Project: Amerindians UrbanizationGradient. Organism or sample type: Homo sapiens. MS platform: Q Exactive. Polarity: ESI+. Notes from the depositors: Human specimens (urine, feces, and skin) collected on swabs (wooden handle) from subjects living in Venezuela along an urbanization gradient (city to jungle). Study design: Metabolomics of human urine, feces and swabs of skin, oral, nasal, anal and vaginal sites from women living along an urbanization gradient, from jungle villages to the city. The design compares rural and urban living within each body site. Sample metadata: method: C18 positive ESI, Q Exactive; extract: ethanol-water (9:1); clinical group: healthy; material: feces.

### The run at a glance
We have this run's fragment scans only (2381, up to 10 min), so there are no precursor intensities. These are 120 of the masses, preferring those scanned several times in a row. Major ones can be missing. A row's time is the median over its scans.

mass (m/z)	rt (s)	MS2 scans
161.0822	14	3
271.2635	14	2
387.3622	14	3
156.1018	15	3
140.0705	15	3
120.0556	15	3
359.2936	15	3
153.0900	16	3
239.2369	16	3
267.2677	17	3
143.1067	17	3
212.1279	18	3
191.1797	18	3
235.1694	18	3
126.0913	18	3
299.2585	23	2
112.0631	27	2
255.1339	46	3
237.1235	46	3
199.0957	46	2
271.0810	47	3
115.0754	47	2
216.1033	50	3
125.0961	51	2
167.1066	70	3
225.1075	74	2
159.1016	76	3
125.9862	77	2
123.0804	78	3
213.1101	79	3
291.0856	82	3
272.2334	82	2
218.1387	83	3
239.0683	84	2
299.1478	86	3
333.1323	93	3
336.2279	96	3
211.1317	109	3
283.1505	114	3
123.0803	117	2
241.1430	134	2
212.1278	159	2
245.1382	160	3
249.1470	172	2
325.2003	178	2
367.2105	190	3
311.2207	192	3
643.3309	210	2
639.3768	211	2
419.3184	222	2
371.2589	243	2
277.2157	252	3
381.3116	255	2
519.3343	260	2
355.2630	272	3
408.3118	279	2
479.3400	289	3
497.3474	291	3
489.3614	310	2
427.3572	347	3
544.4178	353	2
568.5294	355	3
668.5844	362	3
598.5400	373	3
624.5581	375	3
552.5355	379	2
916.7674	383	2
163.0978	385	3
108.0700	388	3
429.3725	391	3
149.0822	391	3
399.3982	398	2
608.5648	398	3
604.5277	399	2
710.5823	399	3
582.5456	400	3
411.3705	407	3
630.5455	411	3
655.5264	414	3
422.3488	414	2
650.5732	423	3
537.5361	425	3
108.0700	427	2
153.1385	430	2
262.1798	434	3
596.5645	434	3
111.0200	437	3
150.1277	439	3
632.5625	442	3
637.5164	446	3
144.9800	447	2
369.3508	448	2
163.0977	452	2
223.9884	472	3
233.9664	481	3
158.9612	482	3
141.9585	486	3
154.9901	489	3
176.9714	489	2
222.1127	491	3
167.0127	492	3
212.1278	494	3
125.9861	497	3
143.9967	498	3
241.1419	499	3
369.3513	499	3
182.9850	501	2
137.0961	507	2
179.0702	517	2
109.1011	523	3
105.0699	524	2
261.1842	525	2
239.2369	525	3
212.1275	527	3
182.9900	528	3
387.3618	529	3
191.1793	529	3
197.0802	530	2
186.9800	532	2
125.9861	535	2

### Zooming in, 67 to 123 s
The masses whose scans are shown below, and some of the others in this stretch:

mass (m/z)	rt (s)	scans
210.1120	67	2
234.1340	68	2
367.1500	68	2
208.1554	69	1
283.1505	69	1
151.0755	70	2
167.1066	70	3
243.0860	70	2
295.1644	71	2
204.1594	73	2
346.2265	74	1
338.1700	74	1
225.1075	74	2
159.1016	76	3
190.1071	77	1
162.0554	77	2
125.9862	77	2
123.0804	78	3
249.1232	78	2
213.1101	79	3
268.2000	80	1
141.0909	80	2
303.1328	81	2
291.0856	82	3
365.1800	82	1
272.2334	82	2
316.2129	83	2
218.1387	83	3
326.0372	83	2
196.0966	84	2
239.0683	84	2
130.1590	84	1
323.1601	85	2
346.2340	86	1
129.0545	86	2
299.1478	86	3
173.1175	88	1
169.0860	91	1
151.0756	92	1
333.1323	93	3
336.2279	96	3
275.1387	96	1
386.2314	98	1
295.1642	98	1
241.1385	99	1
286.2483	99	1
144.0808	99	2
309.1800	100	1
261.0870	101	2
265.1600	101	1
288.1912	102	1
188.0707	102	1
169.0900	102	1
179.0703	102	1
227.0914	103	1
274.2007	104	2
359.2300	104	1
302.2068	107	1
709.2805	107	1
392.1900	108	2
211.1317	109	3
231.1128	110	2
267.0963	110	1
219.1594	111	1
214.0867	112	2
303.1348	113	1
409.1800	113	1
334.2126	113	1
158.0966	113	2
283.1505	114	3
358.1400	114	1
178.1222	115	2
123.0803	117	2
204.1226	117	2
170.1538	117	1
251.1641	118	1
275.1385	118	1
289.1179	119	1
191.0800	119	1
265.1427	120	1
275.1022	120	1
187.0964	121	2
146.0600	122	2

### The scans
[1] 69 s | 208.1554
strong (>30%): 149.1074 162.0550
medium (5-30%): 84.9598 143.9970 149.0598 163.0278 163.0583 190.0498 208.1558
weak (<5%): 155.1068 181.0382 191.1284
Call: Tentative composition C10H18N5+. This spectrum alone may not be enough to confirm it. Much of the strong signal is not assigned to this ion.

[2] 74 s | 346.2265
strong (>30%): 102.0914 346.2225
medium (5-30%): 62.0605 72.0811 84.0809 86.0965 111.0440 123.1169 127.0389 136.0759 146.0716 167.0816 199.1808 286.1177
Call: Fragments with one fitting formula: 123.1169 C9H15+, 86.0965 C5H12N+, 84.0809 C5H10N+, 72.0811 C4H10N+, 62.0605 C2H8NO+. Possible markers: 86.0965 (leucine or isoleucine immonium). No formula scored well. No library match.

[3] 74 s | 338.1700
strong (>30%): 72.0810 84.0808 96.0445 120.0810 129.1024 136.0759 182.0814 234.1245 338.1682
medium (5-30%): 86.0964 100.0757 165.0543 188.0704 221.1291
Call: Fragments with one fitting formula: 120.0810 C8H10N+, 86.0964 C5H12N+, 84.0808 C5H10N+, 72.0810 C4H10N+. Possible markers: 120.0810 (phenylalanine immonium), 86.0964 (leucine or isoleucine immonium), 84.0808 (lysine or pipecolate immonium). Candidate ion formulas, none certain: C16H24N3O5+ 0.25. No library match.

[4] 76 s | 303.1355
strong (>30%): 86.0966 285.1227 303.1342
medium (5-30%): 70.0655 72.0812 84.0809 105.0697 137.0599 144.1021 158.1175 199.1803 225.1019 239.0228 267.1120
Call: Fragments with one fitting formula: 105.0697 C8H9+, 86.0966 C5H12N+, 84.0809 C5H10N+, 72.0812 C4H10N+, 70.0655 C4H8N+. Possible markers: 86.0966 (leucine or isoleucine immonium). Candidate ion formulas, none certain: C16H19N2O4+ 0.27. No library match.

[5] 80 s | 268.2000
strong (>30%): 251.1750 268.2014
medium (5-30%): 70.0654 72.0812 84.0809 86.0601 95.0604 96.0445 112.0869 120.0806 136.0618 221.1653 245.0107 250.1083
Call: Fragments with one fitting formula: 120.0806 C8H10N+, 95.0604 C5H7N2+, 86.0601 C4H8NO+, 84.0809 C5H10N+, 72.0812 C4H10N+, 70.0654 C4H8N+. Possible markers: 120.0806 (phenylalanine immonium), 84.0809 (lysine or pipecolate immonium), 70.0654 (proline immonium). No formula scored well. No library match.

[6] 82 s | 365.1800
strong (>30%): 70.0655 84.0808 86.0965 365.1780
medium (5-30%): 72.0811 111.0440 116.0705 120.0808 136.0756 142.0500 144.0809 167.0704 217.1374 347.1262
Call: C15H26N4NaO5+; most likely C15H26N4O5 as [M+Na]+. No structure assigned. Confidence 0.86. Class: Carboxylic acids and derivatives. This ion alone may not settle the call.
Annotated peaks: 365.1780 = C15H26N4NaO5+ (precursor); 167.0704 = C9H11O3+; 144.0809 = C10H10N+; 142.0500 = C6H8NO3+; 136.0756 = C8H10NO+; 120.0808 = C8H10N+; 116.0705 = C5H10NO2+; 111.0440 = C6H7O2+; 86.0965 = C5H12N+; 84.0808 = C5H10N+; 72.0811 = C4H10N+; 70.0655 = C4H8N+

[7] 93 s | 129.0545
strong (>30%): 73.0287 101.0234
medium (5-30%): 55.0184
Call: The ion is C6H9O3+. Confidence 0.99.
Annotated peaks: 101.0234 = C4H5O3+ (loss of C2H4); 73.0287 = C3H5O2+ (loss of C3H4O); 55.0184 = C3H3O+ (loss of C3H6O2)

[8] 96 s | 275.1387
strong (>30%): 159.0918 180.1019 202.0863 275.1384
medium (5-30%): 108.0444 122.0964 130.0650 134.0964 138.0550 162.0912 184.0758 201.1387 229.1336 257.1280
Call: Formula only (level 4): C15H18N2O3, [M+H]+.
Annotated peaks: 275.1384 = C15H19N2O3+ (precursor); 257.1280 = C15H17N2O2+ (loss of H2O); 229.1336 = C14H17N2O+ (loss of CH2O2); 202.0863 = C12H12NO2+ (loss of C3H7NO); 201.1387 = C13H17N2+ (loss of C2H2O3); 184.0758 = C12H10NO+ (loss of C3H9NO2); 180.1019 = C10H14NO2+ (loss of C5H5NO); 162.0912 = C10H12NO+; 159.0918 = C10H11N2+; 138.0550 = C7H8NO2+; 134.0964 = C9H12N+; 130.0650 = C9H8N+; 122.0964 = C8H12N+; 108.0444 = C6H6NO+

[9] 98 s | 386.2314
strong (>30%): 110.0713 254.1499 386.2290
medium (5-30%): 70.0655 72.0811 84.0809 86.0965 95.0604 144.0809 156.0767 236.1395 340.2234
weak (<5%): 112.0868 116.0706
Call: Tentative composition C18H32N3O6+. Confidence 0.87.
Annotated peaks: 386.2290 = C18H32N3O6+ (precursor); 340.2234 = C17H30N3O4+ (loss of CH2O2); 254.1499 = C12H20N3O3+; 236.1395 = C12H18N3O2+; 156.0767 = C6H10N3O2+; 144.0809 = C10H10N+; 116.0706 = C5H10NO2+; 112.0868 = C5H10N3+; 110.0713 = C5H8N3+; 95.0604 = C5H7N2+; 86.0965 = C5H12N+; 84.0809 = C5H10N+; 72.0811 = C4H10N+; 70.0655 = C4H8N+

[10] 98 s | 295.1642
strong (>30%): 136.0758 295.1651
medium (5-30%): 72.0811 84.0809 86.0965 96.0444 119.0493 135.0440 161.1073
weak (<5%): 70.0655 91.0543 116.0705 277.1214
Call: Formula C15H22N2O4, ion [M+H]+. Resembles H-Tyr-Leu-OH (CC(C)CC(NC(=O)C(N)Cc1ccc(O)cc1)C(=O)O) but not peak for peak; possibly an isomer. The isomer H-Tyr-Ile-OH (CCC(C)C(NC(=O)C(N)Cc1ccc(O)cc1)C(=O)O) fits about as well.
Annotated peaks: 295.1651 = C15H23N2O4+ (precursor); 136.0758 = C8H10NO+; 119.0493 = C8H7O+; 91.0543 = C7H7+; 86.0965 = C5H12N+; 84.0809 = C5H10N+; 72.0811 = C4H10N+; 70.0655 = C4H8N+

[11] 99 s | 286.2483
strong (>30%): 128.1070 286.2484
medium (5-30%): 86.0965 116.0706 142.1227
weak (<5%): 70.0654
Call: C15H32N3O2+; most likely C15H31N3O2 as [M+H]+. No structure assigned. Confidence 0.85.
Annotated peaks: 286.2484 = C15H32N3O2+ (precursor); 142.1227 = C8H16NO+; 128.1070 = C7H14NO+; 116.0706 = C5H10NO2+; 86.0965 = C5H12N+; 70.0654 = C4H8N+
Ranked candidates for C15H31N3O2 [M+H]+: CCCC(=O)NCCCCNCCCNC(=O)CCC (in silico) (0.09); CC(C)C(=O)NCCCCNCCCNC(=O)C(C)C (in silico) (0.06); not listed (0.85)

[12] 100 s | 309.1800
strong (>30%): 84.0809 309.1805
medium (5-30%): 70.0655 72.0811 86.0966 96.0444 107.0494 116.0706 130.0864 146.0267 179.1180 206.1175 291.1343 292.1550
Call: Tentative composition C16H25N2O4+. Confidence 0.72.
Annotated peaks: 309.1805 = C16H25N2O4+ (precursor); 292.1550 = C16H22NO4+ (loss of NH3); 206.1175 = C12H16NO2+; 179.1180 = C10H15N2O+; 130.0864 = C6H12NO2+; 116.0706 = C5H10NO2+; 107.0494 = C7H7O+; 96.0444 = C5H6NO+; 86.0966 = C5H12N+; 84.0809 = C5H10N+; 72.0811 = C4H10N+; 70.0655 = C4H8N+

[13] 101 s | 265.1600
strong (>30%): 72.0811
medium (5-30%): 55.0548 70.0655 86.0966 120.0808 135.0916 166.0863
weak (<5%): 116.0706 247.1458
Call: Tentative composition C11H25N2O3S+. Confidence 0.57.
Annotated peaks: 135.0916 = C8H11N2+; 120.0808 = C8H10N+; 116.0706 = C5H10NO2+; 86.0966 = C5H12N+; 72.0811 = C4H10N+; 70.0655 = C4H8N+; 55.0548 = C4H7+

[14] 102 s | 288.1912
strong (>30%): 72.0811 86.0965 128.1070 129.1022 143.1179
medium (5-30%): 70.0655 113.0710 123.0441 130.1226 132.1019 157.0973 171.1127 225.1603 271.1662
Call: C13H26N3O4+; most likely C13H25N3O4 as [M+H]+. No structure assigned. Confidence 0.88.
Annotated peaks: 271.1662 = C13H23N2O4+ (loss of NH3); 225.1603 = C12H21N2O2+ (loss of CH5NO2); 171.1127 = C8H15N2O2+; 157.0973 = C7H13N2O2+; 143.1179 = C7H15N2O+; 132.1019 = C6H14NO2+; 130.1226 = C7H16NO+; 129.1022 = C6H13N2O+; 128.1070 = C7H14NO+; 123.0441 = C7H7O2+; 113.0710 = C5H9N2O+; 86.0965 = C5H12N+; 72.0811 = C4H10N+; 70.0655 = C4H8N+

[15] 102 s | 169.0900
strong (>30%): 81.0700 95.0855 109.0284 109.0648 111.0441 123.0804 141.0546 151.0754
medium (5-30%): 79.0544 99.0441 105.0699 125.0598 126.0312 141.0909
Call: Fragments with one fitting formula: 95.0855 C7H11+. No formula scored well. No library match.

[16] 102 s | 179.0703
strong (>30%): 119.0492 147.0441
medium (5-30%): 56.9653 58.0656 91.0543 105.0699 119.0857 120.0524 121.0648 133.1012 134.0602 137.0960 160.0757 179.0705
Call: The ion is C10H11O3+. Confidence 1.00.
Annotated peaks: 179.0705 = C10H11O3+ (precursor); 147.0441 = C9H7O2+ (loss of CH4O); 121.0648 = C8H9O+ (loss of C2H2O2); 119.0492 = C8H7O+ (loss of C2H4O2); 105.0699 = C8H9+ (loss of C2H2O3); 91.0543 = C7H7+ (loss of C3H4O3)

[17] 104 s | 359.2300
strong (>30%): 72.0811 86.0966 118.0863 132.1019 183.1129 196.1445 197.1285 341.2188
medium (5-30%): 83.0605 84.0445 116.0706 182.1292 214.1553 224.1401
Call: C16H31N4O5+; most likely C16H30N4O5 as [M+H]+. No structure assigned. Confidence 0.95.
Annotated peaks: 341.2188 = C16H29N4O4+ (loss of H2O); 224.1401 = C11H18N3O2+; 214.1553 = C10H20N3O2+; 197.1285 = C10H17N2O2+; 196.1445 = C10H18N3O+; 183.1129 = C9H15N2O2+; 182.1292 = C9H16N3O+; 132.1019 = C6H14NO2+; 118.0863 = C5H12NO2+; 116.0706 = C5H10NO2+; 86.0966 = C5H12N+; 84.0445 = C4H6NO+; 83.0605 = C4H7N2+; 72.0811 = C4H10N+
Ranked candidates for C16H30N4O5 [M+H]+: Gln-Leu-Val, CC(C)CC(NC(=O)C(N)CCC(N)=O)C(=O)NC(C(=O)O)C(C)C (0.12); Gln-Ile-Val, CCC(C)C(NC(=O)C(N)CCC(N)=O)C(=O)NC(C(=O)O)C(C)C (0.08); not listed (0.80)

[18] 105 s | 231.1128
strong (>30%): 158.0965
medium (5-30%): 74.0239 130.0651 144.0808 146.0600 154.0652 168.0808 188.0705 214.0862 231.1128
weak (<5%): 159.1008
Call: Putatively Tetrahydroharman-3-carboxylic acid (C13H14N2O2, [M+H]+): CC1NC(C(=O)O)Cc2c1[nH]c1ccccc21.
Annotated peaks: 231.1128 = C13H15N2O2+ (precursor); 214.0862 = C13H12NO2+ (loss of NH3); 188.0705 = C11H10NO2+ (loss of C2H5N); 168.0808 = C12H10N+ (loss of CH5NO2); 158.0965 = C11H12N+ (loss of C2H3NO2); 154.0652 = C11H8N+ (loss of C2H7NO2); 146.0600 = C9H8NO+ (loss of C4H7NO); 144.0808 = C10H10N+ (loss of C3H5NO2); 130.0651 = C9H8N+ indolylmethyl (quinolinium); 74.0239 = C2H4NO2+

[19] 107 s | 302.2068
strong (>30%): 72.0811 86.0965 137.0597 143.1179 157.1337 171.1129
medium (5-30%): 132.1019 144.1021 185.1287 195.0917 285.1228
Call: C14H28N3O4+; most likely C14H27N3O4 as [M+H]+. No structure assigned. Confidence 0.96.
Annotated peaks: 185.1287 = C9H17N2O2+; 171.1129 = C8H15N2O2+; 157.1337 = C8H17N2O+; 144.1021 = C7H14NO2+; 143.1179 = C7H15N2O+; 137.0597 = C8H9O2+; 132.1019 = C6H14NO2+; 86.0965 = C5H12N+; 72.0811 = C4H10N+
Ranked candidates for C14H27N3O4 [M+H]+: Ala-Val-Ile, CCC(C)C(NC(=O)C(NC(=O)C(C)N)C(C)C)C(=O)O (0.17); Ala-Val-Leu, CC(C)CC(NC(=O)C(NC(=O)C(C)N)C(C)C)C(=O)O (0.12); not listed (0.71)

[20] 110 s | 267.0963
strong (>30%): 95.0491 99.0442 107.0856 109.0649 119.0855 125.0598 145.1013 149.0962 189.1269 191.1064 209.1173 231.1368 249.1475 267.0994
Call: Fragments with one fitting formula: 107.0856 C8H11+. No formula scored well. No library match.

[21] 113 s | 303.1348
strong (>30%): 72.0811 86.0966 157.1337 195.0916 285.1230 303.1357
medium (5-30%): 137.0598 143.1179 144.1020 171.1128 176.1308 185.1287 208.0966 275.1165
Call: [M+H]+ of C16H18N2O4; best candidate, uncertain: Aspergillspin B, OCC(O)C(O)CC(O)c1nccc2c1[nH]c1ccccc12. Confidence 0.59.
Annotated peaks: 303.1357 = C16H19N2O4+ (precursor); 285.1230 = C16H17N2O3+ (loss of H2O); 208.0966 = C11H14NO3+ (loss of C5H5NO); 195.0916 = C13H11N2+; 171.1128 = C8H15N2O2+; 144.1020 = C7H14NO2+; 137.0598 = C8H9O2+; 86.0966 = C5H12N+; 72.0811 = C4H10N+
Ranked candidates for C16H18N2O4 [M+H]+: Aspergillspin B, OCC(O)C(O)CC(O)c1nccc2c1[nH]c1ccccc12 (0.59); not listed (0.41)

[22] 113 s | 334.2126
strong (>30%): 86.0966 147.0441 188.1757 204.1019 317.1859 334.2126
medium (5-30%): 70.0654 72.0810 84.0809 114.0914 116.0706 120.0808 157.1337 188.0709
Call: C18H28N3O3+; most likely C18H27N3O3 as [M+H]+. No structure assigned. Confidence 0.94.
Annotated peaks: 334.2126 = C18H28N3O3+ (precursor); 317.1859 = C18H25N2O3+ (loss of NH3); 204.1019 = C12H14NO2+; 188.1757 = C9H22N3O+; 188.0709 = C11H10NO2+; 157.1337 = C8H17N2O+; 147.0441 = C9H7O2+; 120.0808 = C8H10N+; 116.0706 = C5H10NO2+; 114.0914 = C6H12NO+; 86.0966 = C5H12N+; 84.0809 = C5H10N+; 72.0810 = C4H10N+; 70.0654 = C4H8N+
Ranked candidates for C18H27N3O3 [M+H]+: CC(=O)NCCCCNCCCNC(=O)C=Cc1ccc(O)cc1 (in silico) (0.12); CC(=O)NCCCNCCCCNC(=O)C=Cc1ccc(O)cc1 (in silico) (0.08); not listed (0.80)

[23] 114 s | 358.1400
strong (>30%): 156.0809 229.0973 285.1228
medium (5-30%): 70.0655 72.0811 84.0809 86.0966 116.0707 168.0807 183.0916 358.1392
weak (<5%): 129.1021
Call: Tentative composition C18H20N3O5+. Confidence 0.68.
Annotated peaks: 358.1392 = C18H20N3O5+ (precursor); 285.1228 = C16H17N2O3+ (loss of C2H3NO2); 229.0973 = C13H13N2O2+; 183.0916 = C12H11N2+; 168.0807 = C12H10N+; 156.0809 = C11H10N+; 129.1021 = C6H13N2O+; 116.0707 = C5H10NO2+; 86.0966 = C5H12N+; 84.0809 = C5H10N+; 72.0811 = C4H10N+; 70.0655 = C4H8N+

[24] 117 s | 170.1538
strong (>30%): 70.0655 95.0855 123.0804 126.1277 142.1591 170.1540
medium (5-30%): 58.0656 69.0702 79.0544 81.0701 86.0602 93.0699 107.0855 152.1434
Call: The ion is C10H20NO+. Confidence 1.00.
Annotated peaks: 170.1540 = C10H20NO+ (precursor); 152.1434 = C10H18N+ (loss of H2O); 142.1591 = C9H20N+ (loss of CO); 126.1277 = C8H16N+ (loss of C2H4O); 107.0855 = C8H11+; 95.0855 = C7H11+ (loss of C3H9NO); 93.0699 = C7H9+; 86.0602 = C4H8NO+ (loss of C6H12); 81.0701 = C6H9+ (loss of C4H11NO); 79.0544 = C6H7+; 70.0655 = C4H8N+; 69.0702 = C5H9+; 58.0656 = C3H8N+

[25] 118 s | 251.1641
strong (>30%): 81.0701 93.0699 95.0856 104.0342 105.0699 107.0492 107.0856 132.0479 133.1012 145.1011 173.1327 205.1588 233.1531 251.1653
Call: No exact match. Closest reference: Dihydroartemisinin, CC1CCC2C(C)C(O)OC3OC4(C)CCC1C32OO4 ([M+H-2H2O]+ 249.1485), shifted by +2.0157 (+H2). Ion formula C15H23O3+. The formula is firmer than the structure.
Annotated peaks: 251.1653 = C15H23O3+ (precursor); 233.1531 = C15H21O2+ (loss of H2O); 205.1588 = C14H21O+ (loss of CH2O2); 173.1327 = C13H17+ (loss of C2H6O3); 145.1011 = C11H13+; 107.0856 = C8H11+; 105.0699 = C8H9+; 95.0856 = C7H11+; 93.0699 = C7H9+; 81.0701 = C6H9+

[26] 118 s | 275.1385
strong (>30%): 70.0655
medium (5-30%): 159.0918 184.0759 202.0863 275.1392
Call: C15H19N2O3+; most likely C15H18N2O3 as [M+H]+. No structure assigned. Confidence 0.85. Class: Carboxylic acids and derivatives.
Annotated peaks: 275.1392 = C15H19N2O3+ (precursor); 202.0863 = C12H12NO2+ (loss of C3H7NO); 184.0759 = C12H10NO+ (loss of C3H9NO2); 159.0918 = C10H11N2+; 70.0655 = C4H8N+

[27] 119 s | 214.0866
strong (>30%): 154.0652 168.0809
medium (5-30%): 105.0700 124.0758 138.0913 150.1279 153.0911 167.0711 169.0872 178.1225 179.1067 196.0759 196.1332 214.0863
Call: This mass peaks at the same time as that of scan 18, and together they fit one molecule, C13H14N2O2, as [M+H]+ there and [M+H-NH3]+ here. That would make the ion C13H12NO2+.
Annotated peaks: 214.0863 = C13H12NO2+ (precursor); 196.0759 = C13H10NO+ (loss of H2O); 168.0809 = C12H10N+ (loss of CH2O2); 154.0652 = C11H8N+ (loss of C2H4O2); 105.0700 = C8H9+

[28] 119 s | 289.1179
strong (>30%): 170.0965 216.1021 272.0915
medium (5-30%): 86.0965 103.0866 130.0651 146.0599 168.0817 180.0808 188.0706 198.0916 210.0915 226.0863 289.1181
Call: [M+H]+ of C15H16N2O4; best candidate, uncertain: O=C(O)CCC1NC(C(=O)O)Cc2c1[nH]c1ccccc21. Confidence 0.57.
Annotated peaks: 289.1181 = C15H17N2O4+ (precursor); 272.0915 = C15H14NO4+ (loss of NH3); 226.0863 = C14H12NO2+ (loss of CH5NO2); 216.1021 = C13H14NO2+ (loss of C2H3NO2); 210.0915 = C14H12NO+ (loss of CH5NO3); 198.0916 = C13H12NO+ (loss of C2H5NO3); 188.0706 = C11H10NO2+; 180.0808 = C13H10N+; 170.0965 = C12H12N+; 168.0817 = C12H10N+; 146.0599 = C9H8NO+; 130.0651 = C9H8N+; 103.0866 = C4H11N2O+; 86.0965 = C5H12N+
Ranked candidates for C15H16N2O4 [M+H]+: O=C(O)CCC1NC(C(=O)O)Cc2c1[nH]c1ccccc21 (0.57); O=C(O)CCC1(C(=O)O)NCCc2c1[nH]c1ccccc21 (0.04); not listed (0.39)

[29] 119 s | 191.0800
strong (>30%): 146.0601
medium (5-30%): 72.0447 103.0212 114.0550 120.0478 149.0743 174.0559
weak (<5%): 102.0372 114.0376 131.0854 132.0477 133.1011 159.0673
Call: Tentative composition C10H11N2O2+. This spectrum alone may not be enough to confirm it. Confidence 0.75.
Annotated peaks: 174.0559 = C10H8NO2+ (loss of NH3); 146.0601 = C9H8NO+ (loss of CH3NO); 114.0550 = C5H8NO2+ (loss of C5H3N); 72.0447 = C3H6NO+
Ranked candidates for C10H10N2O2 [M+H]+: 2-(2-hydroxy-3H-indol-3-yl)acetamide, NC(=O)CC1C(O)=Nc2ccccc21 (0.13); 2-hydroxy-3,4-dihydroquinoline-4-carboxamide, NC(=O)C1CC(O)=Nc2ccccc21 (0.04); not listed (0.83)

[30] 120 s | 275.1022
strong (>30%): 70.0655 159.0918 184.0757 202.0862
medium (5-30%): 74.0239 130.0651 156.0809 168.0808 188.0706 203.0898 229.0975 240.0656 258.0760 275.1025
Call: Ion C14H15N2O4+; neutral C14H14N2O4, RDBE 9; structure open.
Annotated peaks: 275.1025 = C14H15N2O4+ (precursor); 258.0760 = C14H12NO4+ (loss of NH3); 240.0656 = C14H10NO3+ (loss of H2O + NH3); 229.0975 = C13H13N2O2+ (loss of CH2O2); 202.0862 = C12H12NO2+ (loss of C2H3NO2); 188.0706 = C11H10NO2+ (loss of C3H5NO2); 184.0757 = C12H10NO+ (loss of C2H5NO3); 168.0808 = C12H10N+; 159.0918 = C10H11N2+; 156.0809 = C11H10N+; 130.0651 = C9H8N+; 74.0239 = C2H4NO2+; 70.0655 = C4H8N+

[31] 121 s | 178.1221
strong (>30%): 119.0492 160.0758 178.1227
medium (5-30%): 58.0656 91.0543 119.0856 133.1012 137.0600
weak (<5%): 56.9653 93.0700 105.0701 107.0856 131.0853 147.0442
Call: C11H16NO+; most likely C11H16NO as [M]+. No structure assigned. Confidence 0.75.
Annotated peaks: 178.1227 = C11H16NO+ (precursor); 131.0853 = C10H11+ (loss of CH5NO); 119.0856 = C9H11+ (loss of C2H5NO); 119.0492 = C8H7O+ (loss of C3H9N); 107.0856 = C8H11+ (loss of C3H5NO); 105.0701 = C8H9+ (loss of C3H7NO); 93.0700 = C7H9+ (loss of C4H7NO); 91.0543 = C7H7+ (loss of C4H9NO); 58.0656 = C3H8N+
Ranked candidates for C11H16NO [M]+: (2-formylphenyl)methyl-trimethylazanium, C[N+](C)(C)Cc1ccccc1C=O (0.19); (3-formylphenyl)methyl-trimethylazanium, C[N+](C)(C)Cc1cccc(C=O)c1 (0.05); trimethyl(phenacyl)azanium, C[N+](C)(C)CC(=O)c1ccccc1 (0.03); not listed (0.73)

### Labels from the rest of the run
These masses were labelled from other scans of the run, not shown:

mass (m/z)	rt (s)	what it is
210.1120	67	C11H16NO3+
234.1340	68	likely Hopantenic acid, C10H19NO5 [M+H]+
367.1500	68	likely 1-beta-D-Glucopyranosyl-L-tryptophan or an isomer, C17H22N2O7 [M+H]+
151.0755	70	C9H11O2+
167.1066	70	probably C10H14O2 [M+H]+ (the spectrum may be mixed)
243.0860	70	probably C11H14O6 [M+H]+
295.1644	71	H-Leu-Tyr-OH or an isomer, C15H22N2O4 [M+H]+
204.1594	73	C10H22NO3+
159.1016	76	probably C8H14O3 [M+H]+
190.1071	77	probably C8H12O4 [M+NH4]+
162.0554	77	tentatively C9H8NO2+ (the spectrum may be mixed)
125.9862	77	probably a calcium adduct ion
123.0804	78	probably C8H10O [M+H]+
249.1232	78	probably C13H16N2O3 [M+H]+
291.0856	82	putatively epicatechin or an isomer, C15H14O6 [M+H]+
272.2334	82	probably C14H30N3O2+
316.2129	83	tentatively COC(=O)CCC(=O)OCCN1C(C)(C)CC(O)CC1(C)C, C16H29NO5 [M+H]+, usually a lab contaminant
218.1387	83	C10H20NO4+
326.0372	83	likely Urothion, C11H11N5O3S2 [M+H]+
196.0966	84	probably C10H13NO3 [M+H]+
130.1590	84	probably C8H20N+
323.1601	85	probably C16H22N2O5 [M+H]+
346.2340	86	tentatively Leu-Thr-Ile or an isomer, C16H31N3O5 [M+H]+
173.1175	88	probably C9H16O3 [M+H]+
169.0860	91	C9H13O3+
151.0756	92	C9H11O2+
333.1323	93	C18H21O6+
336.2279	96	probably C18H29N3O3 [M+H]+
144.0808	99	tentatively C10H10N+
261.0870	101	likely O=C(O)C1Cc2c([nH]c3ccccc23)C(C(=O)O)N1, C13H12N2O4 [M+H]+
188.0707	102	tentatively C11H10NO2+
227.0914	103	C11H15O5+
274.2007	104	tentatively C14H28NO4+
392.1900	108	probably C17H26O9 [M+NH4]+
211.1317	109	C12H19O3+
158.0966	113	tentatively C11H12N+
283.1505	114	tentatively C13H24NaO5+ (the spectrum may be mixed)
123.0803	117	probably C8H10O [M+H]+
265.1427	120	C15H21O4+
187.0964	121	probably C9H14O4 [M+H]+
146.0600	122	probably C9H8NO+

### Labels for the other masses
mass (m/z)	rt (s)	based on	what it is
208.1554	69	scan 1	tentatively C10H18N5+ (the spectrum may be mixed)
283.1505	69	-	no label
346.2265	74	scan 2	no label
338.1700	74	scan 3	no label
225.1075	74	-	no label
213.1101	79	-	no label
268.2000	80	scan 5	no label
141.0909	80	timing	probably [M+H-H2O]+ of the molecule that gives 159.1016 (C8H14O3)
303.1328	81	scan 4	no label
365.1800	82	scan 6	probably C15H26N4O5 [M+Na]+
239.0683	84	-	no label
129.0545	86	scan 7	C6H9O3+
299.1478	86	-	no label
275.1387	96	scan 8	probably C15H18N2O3 [M+H]+
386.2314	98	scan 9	tentatively C18H32N3O6+
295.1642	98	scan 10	tentatively H-Tyr-Leu-OH or an isomer, C15H22N2O4 [M+H]+
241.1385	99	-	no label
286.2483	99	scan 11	probably C15H31N3O2 [M+H]+
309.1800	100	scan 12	tentatively C16H25N2O4+
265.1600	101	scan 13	tentatively C11H25N2O3S+
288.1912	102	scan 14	probably C13H25N3O4 [M+H]+
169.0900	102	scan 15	no label
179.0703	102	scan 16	C10H11O3+
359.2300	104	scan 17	probably C16H30N4O5 [M+H]+
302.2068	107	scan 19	probably C14H27N3O4 [M+H]+
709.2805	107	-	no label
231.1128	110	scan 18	putatively Tetrahydroharman-3-carboxylic acid, C13H14N2O2 [M+H]+
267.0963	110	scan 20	no label
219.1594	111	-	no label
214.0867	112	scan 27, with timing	probably [M+H-NH3]+ of the molecule that gives 231.1128 (putatively Tetrahydroharman-3-carboxylic acid)
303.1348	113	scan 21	tentatively Aspergillspin B, C16H18N2O4 [M+H]+
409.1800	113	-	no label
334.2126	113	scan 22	probably C18H27N3O3 [M+H]+
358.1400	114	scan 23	tentatively C18H20N3O5+
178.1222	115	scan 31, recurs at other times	probably C11H16NO [M]+ (perhaps background, or a peak's tail)
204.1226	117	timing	probably [M+NH4]+ of the molecule that gives 187.0964 (C9H14O4)
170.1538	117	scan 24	C10H20NO+
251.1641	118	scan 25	C15H23O3+
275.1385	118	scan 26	probably C15H18N2O3 [M+H]+
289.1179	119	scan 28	tentatively O=C(O)CCC1NC(C(=O)O)Cc2c1[nH]c1ccccc21, C15H16N2O4 [M+H]+
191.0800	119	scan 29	tentatively C10H11N2O2+
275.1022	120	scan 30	C14H15N2O4+

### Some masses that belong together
- At 76 s, 2 masses probably come from one molecule, C8H14O3: 159.1016 [M+H]+ and 141.0909 [M+H-H2O]+.
- At 110 s, 2 masses probably come from one molecule, putatively Tetrahydroharman-3-carboxylic acid (C13H14N2O2): 231.1128 [M+H]+ and 214.0867 [M+H-NH3]+.
- At 121 s, 2 masses probably come from one molecule, C9H14O4: 187.0964 [M+H]+ and 204.1226 [M+NH4]+.